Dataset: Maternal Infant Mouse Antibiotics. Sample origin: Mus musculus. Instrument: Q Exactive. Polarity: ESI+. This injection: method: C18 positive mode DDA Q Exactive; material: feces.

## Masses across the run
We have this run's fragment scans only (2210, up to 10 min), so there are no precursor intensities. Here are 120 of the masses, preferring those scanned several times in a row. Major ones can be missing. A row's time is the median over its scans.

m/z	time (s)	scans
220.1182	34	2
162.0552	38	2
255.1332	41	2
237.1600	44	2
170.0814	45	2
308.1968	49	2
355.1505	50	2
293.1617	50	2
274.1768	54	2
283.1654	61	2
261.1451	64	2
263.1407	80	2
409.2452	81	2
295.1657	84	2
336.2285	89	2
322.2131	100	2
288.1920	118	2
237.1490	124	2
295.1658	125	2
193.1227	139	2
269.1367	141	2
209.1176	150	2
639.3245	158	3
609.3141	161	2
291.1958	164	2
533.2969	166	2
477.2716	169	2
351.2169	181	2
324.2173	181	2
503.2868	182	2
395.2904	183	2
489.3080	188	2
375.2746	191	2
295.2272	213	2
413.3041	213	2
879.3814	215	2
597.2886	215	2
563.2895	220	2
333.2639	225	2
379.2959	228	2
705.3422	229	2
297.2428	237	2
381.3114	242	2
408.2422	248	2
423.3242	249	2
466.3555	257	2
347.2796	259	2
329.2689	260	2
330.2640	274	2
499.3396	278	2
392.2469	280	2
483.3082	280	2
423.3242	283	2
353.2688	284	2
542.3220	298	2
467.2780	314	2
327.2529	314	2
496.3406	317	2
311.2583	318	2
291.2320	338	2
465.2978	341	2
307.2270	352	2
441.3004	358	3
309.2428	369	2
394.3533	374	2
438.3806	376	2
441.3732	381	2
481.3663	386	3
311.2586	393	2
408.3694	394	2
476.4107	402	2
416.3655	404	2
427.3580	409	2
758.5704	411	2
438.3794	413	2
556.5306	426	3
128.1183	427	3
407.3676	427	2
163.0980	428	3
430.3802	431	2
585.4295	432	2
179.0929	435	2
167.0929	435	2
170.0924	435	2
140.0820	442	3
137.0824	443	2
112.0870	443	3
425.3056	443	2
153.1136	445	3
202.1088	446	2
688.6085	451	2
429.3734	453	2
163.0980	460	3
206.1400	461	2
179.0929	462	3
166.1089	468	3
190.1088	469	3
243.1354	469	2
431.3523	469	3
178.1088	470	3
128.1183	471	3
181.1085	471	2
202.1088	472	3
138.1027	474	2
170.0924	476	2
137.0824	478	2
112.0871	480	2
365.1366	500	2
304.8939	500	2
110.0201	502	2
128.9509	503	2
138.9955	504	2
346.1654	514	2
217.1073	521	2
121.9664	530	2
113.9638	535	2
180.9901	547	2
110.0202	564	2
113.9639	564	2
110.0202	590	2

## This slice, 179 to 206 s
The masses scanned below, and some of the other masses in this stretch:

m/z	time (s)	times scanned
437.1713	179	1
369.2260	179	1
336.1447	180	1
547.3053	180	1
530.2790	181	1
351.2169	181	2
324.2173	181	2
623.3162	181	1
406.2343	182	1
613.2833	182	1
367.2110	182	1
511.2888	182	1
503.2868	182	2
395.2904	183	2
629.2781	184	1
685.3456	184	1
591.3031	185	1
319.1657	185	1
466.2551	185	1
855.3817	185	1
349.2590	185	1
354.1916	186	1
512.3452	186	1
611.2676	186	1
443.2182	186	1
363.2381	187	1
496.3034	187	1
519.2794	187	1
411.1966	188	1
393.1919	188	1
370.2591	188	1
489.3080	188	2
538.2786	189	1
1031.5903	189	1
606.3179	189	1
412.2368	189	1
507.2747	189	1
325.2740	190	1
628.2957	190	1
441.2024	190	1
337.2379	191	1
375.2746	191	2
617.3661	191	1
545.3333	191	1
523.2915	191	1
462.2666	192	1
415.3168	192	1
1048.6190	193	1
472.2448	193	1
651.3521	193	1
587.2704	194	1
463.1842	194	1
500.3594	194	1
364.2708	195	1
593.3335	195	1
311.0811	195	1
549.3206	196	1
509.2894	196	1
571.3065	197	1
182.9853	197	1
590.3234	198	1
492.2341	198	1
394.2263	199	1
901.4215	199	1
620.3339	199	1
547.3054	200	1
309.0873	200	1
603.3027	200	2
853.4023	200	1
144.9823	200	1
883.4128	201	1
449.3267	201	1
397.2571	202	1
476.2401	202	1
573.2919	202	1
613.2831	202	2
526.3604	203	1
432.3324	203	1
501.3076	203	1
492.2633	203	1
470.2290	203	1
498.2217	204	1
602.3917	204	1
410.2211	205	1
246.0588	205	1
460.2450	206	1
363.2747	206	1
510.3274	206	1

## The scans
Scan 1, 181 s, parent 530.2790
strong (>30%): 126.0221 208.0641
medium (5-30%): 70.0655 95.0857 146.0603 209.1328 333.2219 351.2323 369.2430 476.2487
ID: Composition C26H44NO8S+; not identified further. Confidence 0.98.
Structure candidates for C26H43NO8S [M+H]+, most likely first: 14% CC(C=CC(=O)NCCS(=O)(=O)O)C1CCC2C3C(O)C(O)C4CC(O)CCC4(C)C3CC(O)C12C; 86% other
Peak assignments: 476.2487 C26H38NO5S+; 369.2430 C24H33O3+; 351.2323 C24H31O2+; 333.2219 C24H29O+; 209.1328 C16H17+; 208.0641 C7H14NO4S+; 146.0603 C9H8NO+; 126.0221 C2H8NO3S+; 95.0857 C7H11+; 70.0655 C4H8N+

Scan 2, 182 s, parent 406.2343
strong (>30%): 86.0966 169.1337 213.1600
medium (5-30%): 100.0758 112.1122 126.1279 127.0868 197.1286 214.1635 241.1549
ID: Likely formula C21H31N3O5 ([M+H]+, ion C21H32N3O5+). Confidence 0.96.
Peak assignments: 241.1549 C12H21N2O3+; 213.1600 C11H21N2O2+; 197.1286 C10H17N2O2+; 169.1337 C9H17N2O+; 127.0868 C6H11N2O+; 126.1279 C8H16N+; 112.1122 C7H14N+; 100.0758 C5H10NO+; 86.0966 C5H12N+

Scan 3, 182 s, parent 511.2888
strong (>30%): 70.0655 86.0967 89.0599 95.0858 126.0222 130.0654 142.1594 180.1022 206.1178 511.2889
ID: Likely formula C26H40N4O5 ([M+Na]+, ion C26H40N4NaO5+). Confidence 0.91. Likely class: Polypeptides. Another ion of the same compound would help confirm this.
Peak assignments: 511.2889 C26H40N4NaO5+ (precursor); 206.1178 C12H16NO2+; 180.1022 C10H14NO2+; 142.1594 C9H20N+; 130.0654 C9H8N+; 95.0858 C7H11+; 86.0967 C5H12N+; 70.0655 C4H8N+

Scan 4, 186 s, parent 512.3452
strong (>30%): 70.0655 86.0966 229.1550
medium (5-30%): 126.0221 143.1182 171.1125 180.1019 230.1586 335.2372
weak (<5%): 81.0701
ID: Likely formula C25H45N5O6 ([M+H]+, ion C25H46N5O6+). Confidence 0.98.
Peak assignments: 229.1550 C11H21N2O3+; 180.1019 C10H14NO2+; 171.1125 C8H15N2O2+; 143.1182 C7H15N2O+; 86.0966 C5H12N+; 81.0701 C6H9+; 70.0655 C4H8N+

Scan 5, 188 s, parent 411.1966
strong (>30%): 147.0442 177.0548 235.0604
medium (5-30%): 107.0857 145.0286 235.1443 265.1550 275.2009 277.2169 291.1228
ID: Small ions: 107.0857 C8H11+. Formula: undetermined. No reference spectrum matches.

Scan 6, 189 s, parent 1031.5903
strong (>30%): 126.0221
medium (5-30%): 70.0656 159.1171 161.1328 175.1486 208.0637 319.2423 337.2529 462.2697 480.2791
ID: Composition C52H91N2O14S2+; not identified further. This scan alone may not settle the call. Confidence 0.98.
Peak assignments: 480.2791 C26H42NO5S+; 462.2697 C22H40NO9+; 208.0637 C7H14NO4S+; 175.1486 C13H19+; 161.1328 C12H17+; 159.1171 C12H15+; 126.0221 C2H8NO3S+; 70.0656 C4H8N+

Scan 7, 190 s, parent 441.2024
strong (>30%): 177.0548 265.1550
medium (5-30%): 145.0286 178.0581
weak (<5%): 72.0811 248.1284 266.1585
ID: C24H28N2O6, seen as [M+H]+. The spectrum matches Diferuloyl putrescine, COc1cc(C=CC(=O)NCCCCNC(=O)C=Cc2ccc(O)c(OC)c2)ccc1O (MSI level 2). Regioisomers cannot be ruled out by MS2.
Peak assignments: 265.1550 C14H21N2O3+ (*NCCCCNC(=O)C=Cc1ccc(O)c(OC)c1); 248.1284 C14H18NO3+ (*CCCCNC(=O)C=Cc1ccc(O)c(OC)c1); 177.0548 C10H9O3+ feruloyl acylium; 145.0286 C9H5O2+

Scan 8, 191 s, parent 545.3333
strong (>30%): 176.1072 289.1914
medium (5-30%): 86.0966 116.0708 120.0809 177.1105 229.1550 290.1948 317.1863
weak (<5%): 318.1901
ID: Likely formula C29H44N4O6 ([M+H]+, ion C29H45N4O6+). Confidence 0.79.
Peak assignments: 317.1863 C18H25N2O3+; 289.1914 C17H25N2O2+; 229.1550 C11H21N2O3+; 176.1072 C11H14NO+; 120.0809 C8H10N+; 116.0708 C5H10NO2+; 86.0966 C5H12N+

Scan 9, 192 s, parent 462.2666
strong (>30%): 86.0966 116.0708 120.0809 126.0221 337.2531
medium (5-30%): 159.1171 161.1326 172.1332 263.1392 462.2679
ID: Ion formula probably C26H40NO4S+. Another ion of the same compound would help confirm this. Confidence 0.84.
Peak assignments: 462.2679 C26H40NO4S+ (precursor); 337.2531 C24H33O+; 172.1332 C9H18NO2+; 161.1326 C12H17+; 159.1171 C12H15+; 126.0221 C2H8NO3S+; 120.0809 C8H10N+; 116.0708 C5H10NO2+; 86.0966 C5H12N+

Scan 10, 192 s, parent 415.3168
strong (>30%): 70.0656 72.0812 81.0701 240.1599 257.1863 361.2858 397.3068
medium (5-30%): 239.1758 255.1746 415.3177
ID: Likely formula C22H42N2O5 ([M+H]+, ion C22H43N2O5+). Confidence 0.86.
Peak assignments: 415.3177 C22H43N2O5+ (precursor); 397.3068 C22H41N2O4+; 361.2858 C22H37N2O2+; 257.1863 C13H25N2O3+; 240.1599 C13H22NO3+; 239.1758 C13H23N2O2+; 81.0701 C6H9+; 72.0812 C4H10N+; 70.0656 C4H8N+

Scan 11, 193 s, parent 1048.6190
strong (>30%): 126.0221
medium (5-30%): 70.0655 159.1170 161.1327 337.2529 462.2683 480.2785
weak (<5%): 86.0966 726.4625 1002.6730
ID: Composition C52H94N3O14S2+; not identified further. Another ion of the same compound would help confirm this. Confidence 0.97.
Peak assignments: 480.2785 C26H42NO5S+; 462.2683 C26H40NO4S+; 161.1327 C12H17+; 159.1170 C12H15+; 126.0221 C2H8NO3S+; 86.0966 C5H12N+; 70.0655 C4H8N+

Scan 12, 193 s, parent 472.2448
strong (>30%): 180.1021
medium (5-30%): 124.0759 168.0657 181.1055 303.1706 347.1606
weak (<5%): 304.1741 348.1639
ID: Ion formula probably C25H34N3O6+. Another ion of the same compound would help confirm this. Confidence 0.83.
Peak assignments: 347.1606 C18H23N2O5+; 303.1706 C17H23N2O3+; 180.1021 C10H14NO2+; 168.0657 C8H10NO3+; 124.0759 C7H10NO+

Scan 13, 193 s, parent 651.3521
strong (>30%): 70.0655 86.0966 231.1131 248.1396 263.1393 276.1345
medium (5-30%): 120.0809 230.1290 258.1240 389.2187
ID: Likely formula C34H46N6O7 ([M+H]+, ion C34H47N6O7+). Confidence 0.99.
Peak assignments: 389.2187 C20H29N4O4+; 276.1345 C14H18N3O3+; 263.1393 C14H19N2O3+; 258.1240 C14H16N3O2+; 248.1396 C13H18N3O2+; 231.1131 C13H15N2O2+; 230.1290 C13H16N3O+; 120.0809 C8H10N+; 86.0966 C5H12N+; 70.0655 C4H8N+

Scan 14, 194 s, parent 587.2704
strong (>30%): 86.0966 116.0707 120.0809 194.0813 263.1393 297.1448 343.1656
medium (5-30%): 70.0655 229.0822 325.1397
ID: Small ions: 120.0809 C8H10N+, 116.0707 C5H10NO2+, 86.0966 C5H12N+, 70.0655 C4H8N+. Possible markers: 120.0809 (phenylalanine immonium), 86.0966 (leucine or isoleucine immonium), 70.0655 (proline immonium). Formula: undetermined. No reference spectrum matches.

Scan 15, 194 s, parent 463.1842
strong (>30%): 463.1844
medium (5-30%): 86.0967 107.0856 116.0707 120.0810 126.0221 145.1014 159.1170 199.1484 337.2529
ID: Elutes with scan 7, and the two masses fit one molecule, C24H28N2O6, as [M+H]+ there and [M+Na]+ here. [M+Na]+ of C24H28N2O6; a weak lead is Diferuloyl putrescine, COc1cc(C=CC(=O)NCCCCNC(=O)C=Cc2ccc(O)c(OC)c2)ccc1O or something close to it. Another ion of the same compound would help confirm this. Confidence 0.65.
Peak assignments: 463.1844 C24H28N2NaO6+ (precursor); 199.1484 C15H19+; 159.1170 C12H15+; 145.1014 C11H13+; 120.0810 C8H10N+; 116.0707 C5H10NO2+; 107.0856 C8H11+; 86.0967 C5H12N+

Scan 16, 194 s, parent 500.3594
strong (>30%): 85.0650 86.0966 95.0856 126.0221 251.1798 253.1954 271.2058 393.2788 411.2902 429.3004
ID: Ion formula probably C27H50NO7+. This scan alone may not settle the call. Confidence 0.72.
Peak assignments: 429.3004 C27H41O4+; 411.2902 C27H39O3+; 271.2058 C19H27O+; 253.1954 C19H25+; 251.1798 C19H23+; 95.0856 C7H11+; 85.0650 C5H9O+

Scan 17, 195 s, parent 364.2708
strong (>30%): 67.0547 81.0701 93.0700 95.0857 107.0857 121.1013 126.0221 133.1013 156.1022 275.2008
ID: Composition C18H38NO6+; not identified further. Confidence 1.00.
Peak assignments: 275.2008 C18H27O2+; 156.1022 C8H14NO2+; 133.1013 C10H13+; 107.0857 C8H11+; 95.0857 C7H11+; 93.0700 C7H9+; 81.0701 C6H9+; 67.0547 C5H7+

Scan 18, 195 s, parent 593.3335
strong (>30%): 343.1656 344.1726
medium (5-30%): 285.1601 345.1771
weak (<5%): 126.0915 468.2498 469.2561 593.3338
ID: Likely formula C33H44N4O6 ([M+H]+, ion C33H45N4O6+). Confidence 0.74.
Structure candidates for C33H44N4O6 [M+H]+, most likely first: 16% CCC1=C(C)C(Cc2[nH]c(C=C3N=C(CC4NC(=O)C(C)C4CC)C(C)=C3CCC(=O)O)c(CCC(=O)O)c2C)NC1=O (in silico); 84% other
Peak assignments: 593.3338 C33H45N4O6+ (precursor); 468.2498 C26H34N3O5+; 344.1726 C19H24N2O4+•; 343.1656 C19H23N2O4+; 285.1601 C17H21N2O2+

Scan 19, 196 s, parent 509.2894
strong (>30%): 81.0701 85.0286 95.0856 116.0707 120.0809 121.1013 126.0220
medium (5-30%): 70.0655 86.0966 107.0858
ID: Likely formula C23H44N2O8S ([M+H]+, ion C23H45N2O8S+). Confidence 0.75.
Structure candidates for C23H44N2O8S [M+H]+, most likely first: 19% C[N+](C)(C)CC(CC(=O)[O-])OC(=O)CCCCCCCCCCCCC(=O)NCCS(=O)(=O)O (in silico); 81% other
Peak assignments: 126.0220 C2H8NO3S+; 120.0809 C8H10N+; 116.0707 C5H10NO2+; 107.0858 C8H11+; 95.0856 C7H11+; 86.0966 C5H12N+; 85.0286 C4H5O2+; 81.0701 C6H9+; 70.0655 C4H8N+

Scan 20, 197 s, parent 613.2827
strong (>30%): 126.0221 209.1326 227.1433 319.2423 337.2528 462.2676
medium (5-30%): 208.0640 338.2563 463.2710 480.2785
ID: [M+NH4]+ of C26H45NO10S2; a weak lead is 3-Sulfocholyltaurine, CC(CCC(=O)NCCS(=O)(=O)O)C1CCC2C3C(O)CC4CC(OS(=O)(=O)O)CCC4(C)C3CC(O)C12C or something close to it. Confidence 0.52. Likely class: Steroids and steroid derivatives.
Structure candidates for C26H45NO10S2 [M+NH4]+, most likely first: 36% 3-Sulfocholyltaurine, CC(CCC(=O)NCCS(=O)(=O)O)C1CCC2C3C(O)CC4CC(OS(=O)(=O)O)CCC4(C)C3CC(O)C12C; 10% CC(CCC(=O)NCCS(=O)(=O)O)C1CCC2C3C(OS(=O)(=O)O)CC4CC(O)CCC4(C)C3CC(O)C12C; 54% other
Peak assignments: 227.1433 C16H19O+; 208.0640 C7H14NO4S+; 126.0221 C2H8NO3S+

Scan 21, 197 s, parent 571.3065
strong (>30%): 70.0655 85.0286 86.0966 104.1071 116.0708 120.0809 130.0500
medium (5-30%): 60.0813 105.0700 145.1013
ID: Small ions: 145.1013 C11H13+, 130.0500 C5H8NO3+, 120.0809 C8H10N+, 116.0708 C5H10NO2+, 105.0700 C8H9+, 104.1071 C5H14NO+, 86.0966 C5H12N+, 85.0286 C4H5O2+, 70.0655 C4H8N+, 60.0813 C3H10N+. Possible markers: 120.0809 (phenylalanine immonium), 104.1071 (choline), 85.0286 (the acylcarnitine marker). Tentative formulas, best first: C28H47N2O8S+ 0.10. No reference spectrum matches.

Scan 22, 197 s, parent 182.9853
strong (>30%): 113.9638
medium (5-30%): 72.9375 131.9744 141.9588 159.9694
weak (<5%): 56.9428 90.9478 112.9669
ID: Reads as inorganic or metal-containing ion. Confidence 0.80.

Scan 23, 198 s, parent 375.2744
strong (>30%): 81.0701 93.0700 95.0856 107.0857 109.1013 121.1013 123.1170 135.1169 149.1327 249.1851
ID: Small ions: 149.1327 C11H17+, 135.1169 C10H15+, 123.1170 C9H15+, 109.1013 C8H13+, 107.0857 C8H11+, 95.0856 C7H11+, 93.0700 C7H9+, 81.0701 C6H9+. Formula: undetermined. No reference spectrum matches.

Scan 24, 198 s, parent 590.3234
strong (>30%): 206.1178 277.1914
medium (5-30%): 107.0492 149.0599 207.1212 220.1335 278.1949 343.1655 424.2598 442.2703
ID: Small ions: 107.0492 C7H7O+. Tentative formulas, best first: C34H44N3O6+ 0.38. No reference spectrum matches.

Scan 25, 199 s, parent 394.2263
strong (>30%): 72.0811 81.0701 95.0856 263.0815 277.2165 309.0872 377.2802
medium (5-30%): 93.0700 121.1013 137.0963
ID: Ion formula probably C18H36NO6S+. Confidence 0.50.
Peak assignments: 137.0963 C9H13O+; 95.0856 C7H11+; 93.0700 C7H9+; 81.0701 C6H9+; 72.0811 C4H10N+

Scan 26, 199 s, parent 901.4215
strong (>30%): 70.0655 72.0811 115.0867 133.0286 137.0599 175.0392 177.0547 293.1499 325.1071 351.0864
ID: Small ions: 137.0599 C8H9O2+, 115.0867 C5H11N2O+, 72.0811 C4H10N+, 70.0655 C4H8N+. Possible markers: 70.0655 (proline immonium). Formula: undetermined. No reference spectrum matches.

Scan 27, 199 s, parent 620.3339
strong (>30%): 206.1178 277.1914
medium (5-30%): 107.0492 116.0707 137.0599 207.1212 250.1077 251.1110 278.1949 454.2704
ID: Ion formula probably C35H46N3O7+. This scan alone may not settle the call. Confidence 0.71.
Peak assignments: 454.2704 C26H36N3O4+; 277.1914 C16H25N2O2+; 250.1077 C13H16NO4+; 206.1178 C12H16NO2+; 137.0599 C8H9O2+; 116.0707 C5H10NO2+; 107.0492 C7H7O+

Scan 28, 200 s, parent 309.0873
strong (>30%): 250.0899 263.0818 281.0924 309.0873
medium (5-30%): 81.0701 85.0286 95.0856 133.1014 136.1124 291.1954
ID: Likely formula C17H12N2O4 ([M+H]+, ion C17H13N2O4+).

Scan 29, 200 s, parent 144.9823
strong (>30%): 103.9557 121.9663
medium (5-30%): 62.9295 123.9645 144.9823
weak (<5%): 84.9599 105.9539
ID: Reads as inorganic or metal-containing ion. Confidence 0.80.

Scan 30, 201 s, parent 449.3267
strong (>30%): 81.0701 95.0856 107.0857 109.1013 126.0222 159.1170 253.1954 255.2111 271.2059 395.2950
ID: Mass differences fit 3 H2O to 395.2950. Small ions: 159.1170 C12H15+, 109.1013 C8H13+, 107.0857 C8H11+, 95.0856 C7H11+, 81.0701 C6H9+. Formula: undetermined. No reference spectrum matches.

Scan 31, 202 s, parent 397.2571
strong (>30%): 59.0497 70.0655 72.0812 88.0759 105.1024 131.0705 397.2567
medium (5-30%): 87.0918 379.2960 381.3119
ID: Small ions: 131.0705 C6H11O3+, 105.1024 C4H13N2O+, 88.0759 C4H10NO+, 87.0918 C4H11N2+, 72.0812 C4H10N+, 70.0655 C4H8N+, 59.0497 C3H7O+. Possible markers: 70.0655 (proline immonium). Tentative formulas, best first: C18H33N6O4+ 0.27. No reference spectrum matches.

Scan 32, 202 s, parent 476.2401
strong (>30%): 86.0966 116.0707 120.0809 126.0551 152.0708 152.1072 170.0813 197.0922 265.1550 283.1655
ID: Small ions: 170.0813 C8H12NO3+, 152.1072 C9H14NO+, 152.0708 C8H10NO2+, 126.0551 C6H8NO2+, 120.0809 C8H10N+, 116.0707 C5H10NO2+, 86.0966 C5H12N+. Possible markers: 120.0809 (phenylalanine immonium), 86.0966 (leucine or isoleucine immonium). Tentative formulas, best first: C24H34N3O7+ 0.18. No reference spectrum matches.

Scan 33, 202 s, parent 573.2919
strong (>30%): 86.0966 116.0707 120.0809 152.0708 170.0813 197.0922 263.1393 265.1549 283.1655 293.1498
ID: Ion formula probably C29H41N4O8+. Another ion of the same compound would help confirm this. Confidence 0.72.
Peak assignments: 293.1498 C15H21N2O4+; 283.1655 C14H23N2O4+; 265.1549 C14H21N2O3+; 263.1393 C14H19N2O3+; 197.0922 C9H13N2O3+; 170.0813 C8H12NO3+; 152.0708 C8H10NO2+; 120.0809 C8H10N+; 116.0707 C5H10NO2+; 86.0966 C5H12N+

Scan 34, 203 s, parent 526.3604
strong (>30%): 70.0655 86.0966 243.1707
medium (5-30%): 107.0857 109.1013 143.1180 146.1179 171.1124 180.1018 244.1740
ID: Ion formula probably C26H48N5O6+. This spectrum alone may not be enough to confirm it. Confidence 0.57.
Peak assignments: 243.1707 C12H23N2O3+; 180.1018 C10H14NO2+; 171.1124 C8H15N2O2+; 146.1179 C7H16NO2+; 143.1180 C7H15N2O+; 109.1013 C8H13+; 107.0857 C8H11+; 86.0966 C5H12N+; 70.0655 C4H8N+

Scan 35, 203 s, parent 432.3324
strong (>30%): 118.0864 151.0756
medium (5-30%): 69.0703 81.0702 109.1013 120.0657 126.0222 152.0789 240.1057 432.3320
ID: Small ions: 151.0756 C9H11O2+, 120.0657 C4H10NO3+, 118.0864 C5H12NO2+, 109.1013 C8H13+, 81.0702 C6H9+, 69.0703 C5H9+. Tentative formulas, best first: C23H46NO6+ 0.50. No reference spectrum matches.

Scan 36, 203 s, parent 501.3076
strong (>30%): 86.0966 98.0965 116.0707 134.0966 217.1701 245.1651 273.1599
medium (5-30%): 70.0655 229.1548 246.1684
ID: Ion formula probably C27H41N4O5+. This scan alone may not settle the call. Confidence 0.76.
Peak assignments: 273.1599 C16H21N2O2+; 245.1651 C15H21N2O+; 229.1548 C11H21N2O3+; 217.1701 C14H21N2+; 134.0966 C9H12N+; 116.0707 C5H10NO2+; 98.0965 C6H12N+; 86.0966 C5H12N+; 70.0655 C4H8N+

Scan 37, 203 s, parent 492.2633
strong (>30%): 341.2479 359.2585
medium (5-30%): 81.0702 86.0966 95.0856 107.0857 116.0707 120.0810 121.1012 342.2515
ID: Ion formula probably C23H42NO8S+.

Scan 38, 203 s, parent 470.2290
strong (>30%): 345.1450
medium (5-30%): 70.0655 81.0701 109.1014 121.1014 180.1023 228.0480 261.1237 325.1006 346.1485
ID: Small ions: 109.1014 C8H13+, 81.0701 C6H9+, 70.0655 C4H8N+. Formula: undetermined. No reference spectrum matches.

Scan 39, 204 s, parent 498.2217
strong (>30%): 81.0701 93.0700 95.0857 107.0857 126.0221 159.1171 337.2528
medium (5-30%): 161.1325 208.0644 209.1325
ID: Small ions: 161.1325 C12H17+, 159.1171 C12H15+, 107.0857 C8H11+, 95.0857 C7H11+, 93.0700 C7H9+, 81.0701 C6H9+. Formula: undetermined. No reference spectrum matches.

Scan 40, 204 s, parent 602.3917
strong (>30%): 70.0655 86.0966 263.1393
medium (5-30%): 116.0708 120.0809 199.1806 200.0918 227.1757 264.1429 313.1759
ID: Likely formula C32H51N5O6 ([M+H]+, ion C32H52N5O6+). Confidence 0.96. Likely class: Polypeptides.
Peak assignments: 313.1759 C15H25N2O5+; 263.1393 C14H19N2O3+; 227.1757 C12H23N2O2+; 200.0918 C9H14NO4+; 199.1806 C11H23N2O+; 120.0809 C8H10N+; 116.0708 C5H10NO2+; 86.0966 C5H12N+; 70.0655 C4H8N+

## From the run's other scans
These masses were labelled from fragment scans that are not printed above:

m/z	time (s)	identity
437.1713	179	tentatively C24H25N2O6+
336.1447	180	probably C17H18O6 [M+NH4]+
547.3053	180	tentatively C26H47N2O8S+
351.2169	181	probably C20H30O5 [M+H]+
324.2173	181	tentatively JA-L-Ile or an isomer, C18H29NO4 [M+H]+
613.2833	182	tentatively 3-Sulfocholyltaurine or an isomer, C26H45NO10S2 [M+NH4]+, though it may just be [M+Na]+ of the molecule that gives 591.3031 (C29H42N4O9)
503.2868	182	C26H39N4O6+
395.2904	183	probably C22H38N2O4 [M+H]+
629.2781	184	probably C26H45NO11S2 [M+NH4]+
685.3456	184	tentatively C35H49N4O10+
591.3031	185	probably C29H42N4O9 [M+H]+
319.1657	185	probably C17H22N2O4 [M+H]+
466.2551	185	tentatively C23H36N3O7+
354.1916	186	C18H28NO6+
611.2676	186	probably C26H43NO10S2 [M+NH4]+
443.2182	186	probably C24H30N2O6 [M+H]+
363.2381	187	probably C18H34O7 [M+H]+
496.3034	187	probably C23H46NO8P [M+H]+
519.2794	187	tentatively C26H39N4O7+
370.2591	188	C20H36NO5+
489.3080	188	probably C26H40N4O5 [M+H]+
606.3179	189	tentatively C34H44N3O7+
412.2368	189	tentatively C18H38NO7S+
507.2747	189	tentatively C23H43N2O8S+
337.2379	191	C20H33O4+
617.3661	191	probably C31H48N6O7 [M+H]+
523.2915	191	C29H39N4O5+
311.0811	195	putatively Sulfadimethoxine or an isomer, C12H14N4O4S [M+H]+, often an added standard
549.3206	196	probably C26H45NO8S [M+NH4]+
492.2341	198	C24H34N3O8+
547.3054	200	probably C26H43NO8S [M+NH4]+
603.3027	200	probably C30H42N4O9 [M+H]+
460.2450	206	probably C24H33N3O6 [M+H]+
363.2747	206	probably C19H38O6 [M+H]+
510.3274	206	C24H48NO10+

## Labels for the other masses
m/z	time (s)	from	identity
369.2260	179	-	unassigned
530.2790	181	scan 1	C26H44NO8S+
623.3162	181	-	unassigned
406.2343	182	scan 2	probably C21H31N3O5 [M+H]+
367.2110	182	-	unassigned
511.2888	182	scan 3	probably C26H40N4O5 [M+Na]+
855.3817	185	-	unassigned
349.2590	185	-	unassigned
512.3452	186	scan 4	probably C25H45N5O6 [M+H]+
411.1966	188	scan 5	unassigned
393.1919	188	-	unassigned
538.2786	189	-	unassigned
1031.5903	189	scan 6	probably C52H91N2O14S2+
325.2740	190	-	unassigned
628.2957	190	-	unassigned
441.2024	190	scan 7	putatively Diferuloyl putrescine, C24H28N2O6 [M+H]+
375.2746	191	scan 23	unassigned
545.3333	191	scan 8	probably C29H44N4O6 [M+H]+
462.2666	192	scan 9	tentatively C26H40NO4S+
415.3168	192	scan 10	probably C22H42N2O5 [M+H]+
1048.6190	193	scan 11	probably C52H94N3O14S2+
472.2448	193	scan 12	tentatively C25H34N3O6+
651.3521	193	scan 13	probably C34H46N6O7 [M+H]+
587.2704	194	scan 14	unassigned
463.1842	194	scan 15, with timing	probably [M+Na]+ of the molecule that gives 441.2024 (putatively Diferuloyl putrescine)
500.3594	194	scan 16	tentatively C27H50NO7+
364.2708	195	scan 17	C18H38NO6+
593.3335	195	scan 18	probably C33H44N4O6 [M+H]+
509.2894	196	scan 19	probably C23H44N2O8S [M+H]+
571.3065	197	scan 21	unassigned
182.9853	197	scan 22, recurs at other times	probably an inorganic or metal-containing ion (perhaps background, or a peak's tail)
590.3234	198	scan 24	unassigned
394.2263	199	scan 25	tentatively C18H36NO6S+
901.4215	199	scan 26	unassigned
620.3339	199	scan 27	tentatively C35H46N3O7+
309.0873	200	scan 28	probably C17H12N2O4 [M+H]+
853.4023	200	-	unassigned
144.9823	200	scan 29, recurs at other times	probably an inorganic or metal-containing ion (perhaps background, or a peak's tail)
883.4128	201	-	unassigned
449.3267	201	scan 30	unassigned
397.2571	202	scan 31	unassigned
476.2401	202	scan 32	unassigned
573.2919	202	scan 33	tentatively C29H41N4O8+
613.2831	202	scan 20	tentatively 3-Sulfocholyltaurine or an isomer, C26H45NO10S2 [M+NH4]+
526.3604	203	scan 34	tentatively C26H48N5O6+
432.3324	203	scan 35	unassigned
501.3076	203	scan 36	tentatively C27H41N4O5+
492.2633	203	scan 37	tentatively C23H42NO8S+
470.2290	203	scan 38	unassigned
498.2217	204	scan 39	unassigned
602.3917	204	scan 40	probably C32H51N5O6 [M+H]+
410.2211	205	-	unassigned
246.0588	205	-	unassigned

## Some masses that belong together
- At 190 s, 2 masses probably come from one molecule, putatively Diferuloyl putrescine (C24H28N2O6): 441.2024 [M+H]+ and 463.1842 [M+Na]+.